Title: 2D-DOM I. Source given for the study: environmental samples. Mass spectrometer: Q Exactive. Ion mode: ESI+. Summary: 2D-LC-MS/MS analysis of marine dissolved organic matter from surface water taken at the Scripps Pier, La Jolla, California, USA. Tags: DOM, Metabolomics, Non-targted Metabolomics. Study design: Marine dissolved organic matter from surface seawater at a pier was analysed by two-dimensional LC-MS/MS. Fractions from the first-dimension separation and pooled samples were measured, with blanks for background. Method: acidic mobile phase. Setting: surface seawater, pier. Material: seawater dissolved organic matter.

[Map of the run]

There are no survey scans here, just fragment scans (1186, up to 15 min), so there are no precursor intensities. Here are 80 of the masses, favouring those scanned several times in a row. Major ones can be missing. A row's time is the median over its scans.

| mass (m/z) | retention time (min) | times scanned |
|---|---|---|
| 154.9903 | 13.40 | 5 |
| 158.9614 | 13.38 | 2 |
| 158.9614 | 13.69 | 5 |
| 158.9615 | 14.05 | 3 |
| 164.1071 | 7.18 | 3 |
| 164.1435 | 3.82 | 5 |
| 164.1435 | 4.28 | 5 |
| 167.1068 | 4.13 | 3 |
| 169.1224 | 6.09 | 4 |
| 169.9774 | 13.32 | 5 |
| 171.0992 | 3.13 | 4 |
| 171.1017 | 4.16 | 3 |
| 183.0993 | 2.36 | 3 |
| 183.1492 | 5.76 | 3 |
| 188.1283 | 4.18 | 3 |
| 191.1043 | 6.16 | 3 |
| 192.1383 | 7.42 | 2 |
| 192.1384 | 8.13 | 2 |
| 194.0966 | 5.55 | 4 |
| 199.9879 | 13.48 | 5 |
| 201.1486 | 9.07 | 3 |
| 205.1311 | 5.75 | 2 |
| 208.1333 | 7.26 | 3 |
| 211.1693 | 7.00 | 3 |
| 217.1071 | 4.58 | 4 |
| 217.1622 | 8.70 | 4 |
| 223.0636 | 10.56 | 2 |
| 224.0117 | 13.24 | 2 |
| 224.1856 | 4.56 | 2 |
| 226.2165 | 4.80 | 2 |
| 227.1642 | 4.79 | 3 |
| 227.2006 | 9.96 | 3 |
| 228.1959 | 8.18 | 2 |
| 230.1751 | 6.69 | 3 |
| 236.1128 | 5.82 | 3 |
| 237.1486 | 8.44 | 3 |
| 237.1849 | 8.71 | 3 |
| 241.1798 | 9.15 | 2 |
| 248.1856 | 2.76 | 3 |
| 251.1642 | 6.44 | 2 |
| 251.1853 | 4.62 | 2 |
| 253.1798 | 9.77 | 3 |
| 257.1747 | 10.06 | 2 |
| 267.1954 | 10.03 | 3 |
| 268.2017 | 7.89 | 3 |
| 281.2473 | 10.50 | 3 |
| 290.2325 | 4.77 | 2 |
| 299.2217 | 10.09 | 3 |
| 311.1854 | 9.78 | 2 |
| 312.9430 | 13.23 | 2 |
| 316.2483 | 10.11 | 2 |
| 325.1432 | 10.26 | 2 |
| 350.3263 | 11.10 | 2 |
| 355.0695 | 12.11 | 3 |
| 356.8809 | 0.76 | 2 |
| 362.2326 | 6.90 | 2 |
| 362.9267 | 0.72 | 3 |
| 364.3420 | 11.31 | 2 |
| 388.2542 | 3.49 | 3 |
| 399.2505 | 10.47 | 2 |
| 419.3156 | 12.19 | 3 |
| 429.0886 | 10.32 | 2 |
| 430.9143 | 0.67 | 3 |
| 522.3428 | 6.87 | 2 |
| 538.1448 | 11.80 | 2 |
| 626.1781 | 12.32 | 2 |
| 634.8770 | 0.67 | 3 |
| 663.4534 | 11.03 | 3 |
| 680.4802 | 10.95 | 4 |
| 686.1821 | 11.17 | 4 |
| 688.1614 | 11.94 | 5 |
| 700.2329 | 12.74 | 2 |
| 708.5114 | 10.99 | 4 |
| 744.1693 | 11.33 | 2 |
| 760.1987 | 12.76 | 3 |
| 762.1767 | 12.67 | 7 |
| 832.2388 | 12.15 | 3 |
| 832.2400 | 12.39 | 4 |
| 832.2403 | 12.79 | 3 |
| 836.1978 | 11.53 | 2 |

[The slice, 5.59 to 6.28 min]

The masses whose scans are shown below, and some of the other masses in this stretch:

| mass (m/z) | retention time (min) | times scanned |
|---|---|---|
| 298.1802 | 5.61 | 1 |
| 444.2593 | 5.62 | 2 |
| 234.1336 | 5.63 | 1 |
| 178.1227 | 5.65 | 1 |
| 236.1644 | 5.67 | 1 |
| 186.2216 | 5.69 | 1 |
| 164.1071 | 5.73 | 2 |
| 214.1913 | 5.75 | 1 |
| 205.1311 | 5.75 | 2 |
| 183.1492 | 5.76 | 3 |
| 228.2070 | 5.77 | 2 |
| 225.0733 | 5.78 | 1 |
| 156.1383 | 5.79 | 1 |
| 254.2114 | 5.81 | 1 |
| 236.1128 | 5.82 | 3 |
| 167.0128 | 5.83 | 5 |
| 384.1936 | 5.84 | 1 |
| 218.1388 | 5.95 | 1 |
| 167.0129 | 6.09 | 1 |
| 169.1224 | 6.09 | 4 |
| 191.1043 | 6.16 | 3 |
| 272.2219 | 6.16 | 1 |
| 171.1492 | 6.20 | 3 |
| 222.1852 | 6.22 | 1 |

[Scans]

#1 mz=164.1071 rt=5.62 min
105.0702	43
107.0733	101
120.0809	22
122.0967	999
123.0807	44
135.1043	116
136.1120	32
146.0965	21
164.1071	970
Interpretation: Ion C10H14NO+, likely [M+H]+ of C10H13NO; structure open. (p = 0.98). Likely class: Benzene and substituted derivatives.
Ranked candidates for C10H13NO [M+H]+: 6% N-(2,4-Dimethylphenyl)acetamide, CC(=O)Nc1ccc(C)cc1C; 5% N-(2,6-Dimethylphenyl)acetamide, CC(=O)Nc1c(C)cccc1C; 89% not listed
Assigned peaks: 164.1071 precursor; 135.1043 C9H13N+•; 123.0807 C8H11O+ (C2H3N lost); 122.0967 C8H12N+ (C2H2O lost); 107.0733 C7H9N+•; 105.0702 C8H9+ (C2H5NO lost)

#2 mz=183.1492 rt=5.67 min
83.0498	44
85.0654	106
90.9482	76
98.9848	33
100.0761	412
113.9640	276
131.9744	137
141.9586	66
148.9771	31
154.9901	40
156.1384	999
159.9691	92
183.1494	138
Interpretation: Ion C10H19N2O+, likely [M+H]+ of C10H18N2O; structure open. (p = 0.94).
Assigned peaks: 183.1494 precursor; 156.1384 C9H18NO+ (HCN lost); 100.0761 C5H10NO+ (C5H9N lost); 85.0654 C5H9O+ (C5H10N2 lost); 83.0498 C5H7O+ (C5H12N2 lost)

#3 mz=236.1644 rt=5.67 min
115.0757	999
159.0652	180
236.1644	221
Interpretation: Composition C14H22NO2+; not identified further. (p = 0.99).
Assigned peaks: 236.1644 precursor; 115.0757 C6H11O2+ (C8H11N lost)

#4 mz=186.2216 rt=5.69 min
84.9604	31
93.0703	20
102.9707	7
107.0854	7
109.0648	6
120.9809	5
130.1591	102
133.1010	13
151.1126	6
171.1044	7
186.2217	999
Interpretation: Composition C12H28N+; not identified further. (p = 1.00). Likely class: Organonitrogen compounds.
Assigned peaks: 186.2217 precursor; 130.1591 C8H20N+ (C4H8 lost)

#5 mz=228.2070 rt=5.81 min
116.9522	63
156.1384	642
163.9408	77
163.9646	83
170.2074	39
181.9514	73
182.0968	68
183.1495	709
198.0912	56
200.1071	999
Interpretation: Ion formula probably C12H26N3O+. This scan alone may not settle the call. (p = 0.84).
Assigned peaks: 183.1495 C10H19N2O+ (C2H7N lost); 156.1384 C9H18NO+ (C3H8N2 lost)

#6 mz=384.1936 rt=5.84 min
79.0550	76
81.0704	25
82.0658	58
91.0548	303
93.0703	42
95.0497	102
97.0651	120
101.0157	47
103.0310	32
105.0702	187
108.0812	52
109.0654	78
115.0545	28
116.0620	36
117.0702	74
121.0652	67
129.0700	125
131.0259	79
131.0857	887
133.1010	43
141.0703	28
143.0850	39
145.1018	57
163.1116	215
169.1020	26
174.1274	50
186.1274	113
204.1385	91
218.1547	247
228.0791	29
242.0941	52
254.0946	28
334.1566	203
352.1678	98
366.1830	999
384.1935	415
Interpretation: Precursor loses H2O to 366.1830. By mass alone: 145.1018 C11H13+, 131.0857 C10H11+, 129.0700 C10H9+, 121.0652 C8H9O+, 117.0702 C9H9+, 109.0654 C7H9O+, 108.0812 C7H10N+, 105.0702 C8H9+, 97.0651 C6H9O+, 95.0497 C6H7O+, 91.0548 C7H7+, 82.0658 C5H8N+, 79.0550 C6H7+. Commonly read as 91.0548 (benzyl or tropylium), though other structures fit. Tentative formulas, best first: C19H31NO5P+, score 0.43; C20H31ClNO4+, score 0.10.

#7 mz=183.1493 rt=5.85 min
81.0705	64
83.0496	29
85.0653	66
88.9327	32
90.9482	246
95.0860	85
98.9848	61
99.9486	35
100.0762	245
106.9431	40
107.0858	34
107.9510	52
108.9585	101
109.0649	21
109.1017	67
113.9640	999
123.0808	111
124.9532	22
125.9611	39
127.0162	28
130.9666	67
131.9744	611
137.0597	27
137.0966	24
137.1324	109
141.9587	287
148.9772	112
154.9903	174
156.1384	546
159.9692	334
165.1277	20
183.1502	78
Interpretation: Ion formula probably C10H19N2O+. This scan alone may not settle the call. Much of the strong signal is not assigned to this ion.

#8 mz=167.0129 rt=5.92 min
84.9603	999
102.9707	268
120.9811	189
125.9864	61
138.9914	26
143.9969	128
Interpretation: Likely inorganic or metal-containing ion. (p = 0.80)

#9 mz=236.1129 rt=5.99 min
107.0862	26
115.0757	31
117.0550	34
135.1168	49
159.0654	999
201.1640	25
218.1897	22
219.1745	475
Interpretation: [M+NH4]+ of C9H14O6; a weak lead is triacetin, CC(=O)OCC(COC(C)=O)OC(C)=O or something close to it. (p = 0.60).
Ranked candidates for C9H14O6 [M+NH4]+: 39% triacetin, CC(=O)OCC(COC(C)=O)OC(C)=O; 61% not listed
Assigned peaks: 159.0654 C7H11O4+ (C2H7NO2 lost)

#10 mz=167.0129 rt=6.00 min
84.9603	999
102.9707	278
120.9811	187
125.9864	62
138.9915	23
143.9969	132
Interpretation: Likely inorganic or metal-containing ion. (p = 0.80)

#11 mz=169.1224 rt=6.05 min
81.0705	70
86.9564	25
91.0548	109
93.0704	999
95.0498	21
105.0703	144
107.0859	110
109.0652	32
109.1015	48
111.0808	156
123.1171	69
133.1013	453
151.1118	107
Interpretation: Ion C10H17O2+, likely [M+H]+ of C10H16O2; structure open. (p = 0.85).
Assigned peaks: 151.1118 C10H15O+ (H2O lost); 133.1013 C10H13+ (2 H2O lost); 123.1171 C9H15+ (CH2O2 lost); 111.0808 C7H11O+ (C3H6O lost); 109.1015 C8H13+ (C2H4O2 lost); 107.0859 C8H11+ (C2H6O2 lost); 105.0703 C8H9+; 93.0704 C7H9+ (C3H8O2 lost); 91.0548 C7H7+; 81.0705 C6H9+ (C4H8O2 lost)

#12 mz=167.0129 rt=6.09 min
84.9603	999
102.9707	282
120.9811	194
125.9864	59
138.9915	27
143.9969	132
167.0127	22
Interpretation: Likely inorganic or metal-containing ion. (p = 0.80)

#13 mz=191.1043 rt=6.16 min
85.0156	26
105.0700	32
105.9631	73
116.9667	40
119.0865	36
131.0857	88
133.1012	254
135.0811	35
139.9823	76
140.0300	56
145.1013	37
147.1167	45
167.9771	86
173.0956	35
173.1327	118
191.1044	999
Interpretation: Comes out with scan 11, and the two masses fit one molecule, C10H16O2, as [M+H]+ there and [M+Na]+ here. The ion is then C10H16NaO2+.

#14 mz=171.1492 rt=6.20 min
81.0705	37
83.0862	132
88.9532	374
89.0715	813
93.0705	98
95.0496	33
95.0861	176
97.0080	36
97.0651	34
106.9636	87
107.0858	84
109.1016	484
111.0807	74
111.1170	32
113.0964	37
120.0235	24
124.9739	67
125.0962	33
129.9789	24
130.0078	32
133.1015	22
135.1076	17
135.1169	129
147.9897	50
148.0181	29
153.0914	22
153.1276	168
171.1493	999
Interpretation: Ion formula probably C9H19N2O+. This spectrum alone may not be enough to confirm it. (p = 0.83).
Assigned peaks: 171.1493 precursor; 125.0962 C8H13O+ (CH6N2 lost); 113.0964 C7H13O+ (C2H6N2 lost); 111.0807 C7H11O+ (C2H8N2 lost); 109.1016 C8H13+ (CH6N2O lost); 107.0858 C8H11+; 97.0651 C6H9O+ (C3H10N2 lost); 95.0861 C7H11+ (C2H8N2O lost); 93.0705 C7H9+; 89.0715 C3H9N2O+ (C6H10 lost); 83.0862 C6H11+ (C3H8N2O lost); 81.0705 C6H9+ (C3H10N2O lost)

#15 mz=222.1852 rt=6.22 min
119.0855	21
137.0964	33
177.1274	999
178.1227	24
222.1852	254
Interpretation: Composition C14H24NO+; not identified further. (p = 0.99).
Assigned peaks: 222.1852 precursor; 177.1274 C12H17O+ (C2H7N lost)

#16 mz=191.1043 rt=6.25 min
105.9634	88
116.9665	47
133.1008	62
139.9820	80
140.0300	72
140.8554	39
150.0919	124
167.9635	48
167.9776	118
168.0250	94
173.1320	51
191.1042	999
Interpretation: This mass peaks at the same time as that of scan 11, and the two masses fit one molecule, C10H16O2, as [M+H]+ there and [M+Na]+ here. The ion is then C10H16NaO2+.

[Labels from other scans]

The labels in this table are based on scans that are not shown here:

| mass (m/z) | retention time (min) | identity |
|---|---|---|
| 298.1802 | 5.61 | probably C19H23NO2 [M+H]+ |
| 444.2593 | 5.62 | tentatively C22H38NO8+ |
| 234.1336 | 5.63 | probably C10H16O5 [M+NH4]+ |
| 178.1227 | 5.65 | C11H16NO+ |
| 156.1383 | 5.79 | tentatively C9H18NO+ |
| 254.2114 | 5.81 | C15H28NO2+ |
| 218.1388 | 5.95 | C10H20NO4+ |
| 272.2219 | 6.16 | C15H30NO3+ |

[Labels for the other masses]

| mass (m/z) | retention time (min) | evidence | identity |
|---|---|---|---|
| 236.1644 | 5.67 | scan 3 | C14H22NO2+ |
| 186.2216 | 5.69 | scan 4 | C12H28N+ |
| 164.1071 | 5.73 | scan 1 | probably C10H13NO [M+H]+ |
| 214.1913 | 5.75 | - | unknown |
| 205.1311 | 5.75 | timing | probably [M+Na]+ of the molecule that gives 183.1492 (C10H18N2O) |
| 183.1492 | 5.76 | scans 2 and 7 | probably C10H18N2O [M+H]+ |
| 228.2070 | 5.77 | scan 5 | tentatively C12H26N3O+ |
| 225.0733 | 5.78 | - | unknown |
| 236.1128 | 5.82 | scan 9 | tentatively triacetin or an isomer, C9H14O6 [M+NH4]+ |
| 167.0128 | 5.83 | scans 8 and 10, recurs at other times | probably an inorganic or metal-containing ion (perhaps background, or a peak's tail) |
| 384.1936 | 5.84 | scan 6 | unknown |
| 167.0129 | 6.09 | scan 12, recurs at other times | probably an inorganic or metal-containing ion (perhaps background, or a peak's tail) |
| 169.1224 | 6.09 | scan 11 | probably C10H16O2 [M+H]+ |
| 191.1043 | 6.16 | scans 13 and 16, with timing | probably [M+Na]+ of the molecule that gives 169.1224 (C10H16O2) |
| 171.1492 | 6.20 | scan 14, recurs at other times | tentatively C9H19N2O+ (perhaps background, or a peak's tail) |
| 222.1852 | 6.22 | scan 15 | C14H24NO+ |

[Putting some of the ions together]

- At 5.76 min, 2 masses probably come from one molecule, C10H18N2O: 183.1492 [M+H]+ and 205.1311 [M+Na]+.
- At 6.09 min, 2 masses probably come from one molecule, C10H16O2: 169.1224 [M+H]+ and 191.1043 [M+Na]+.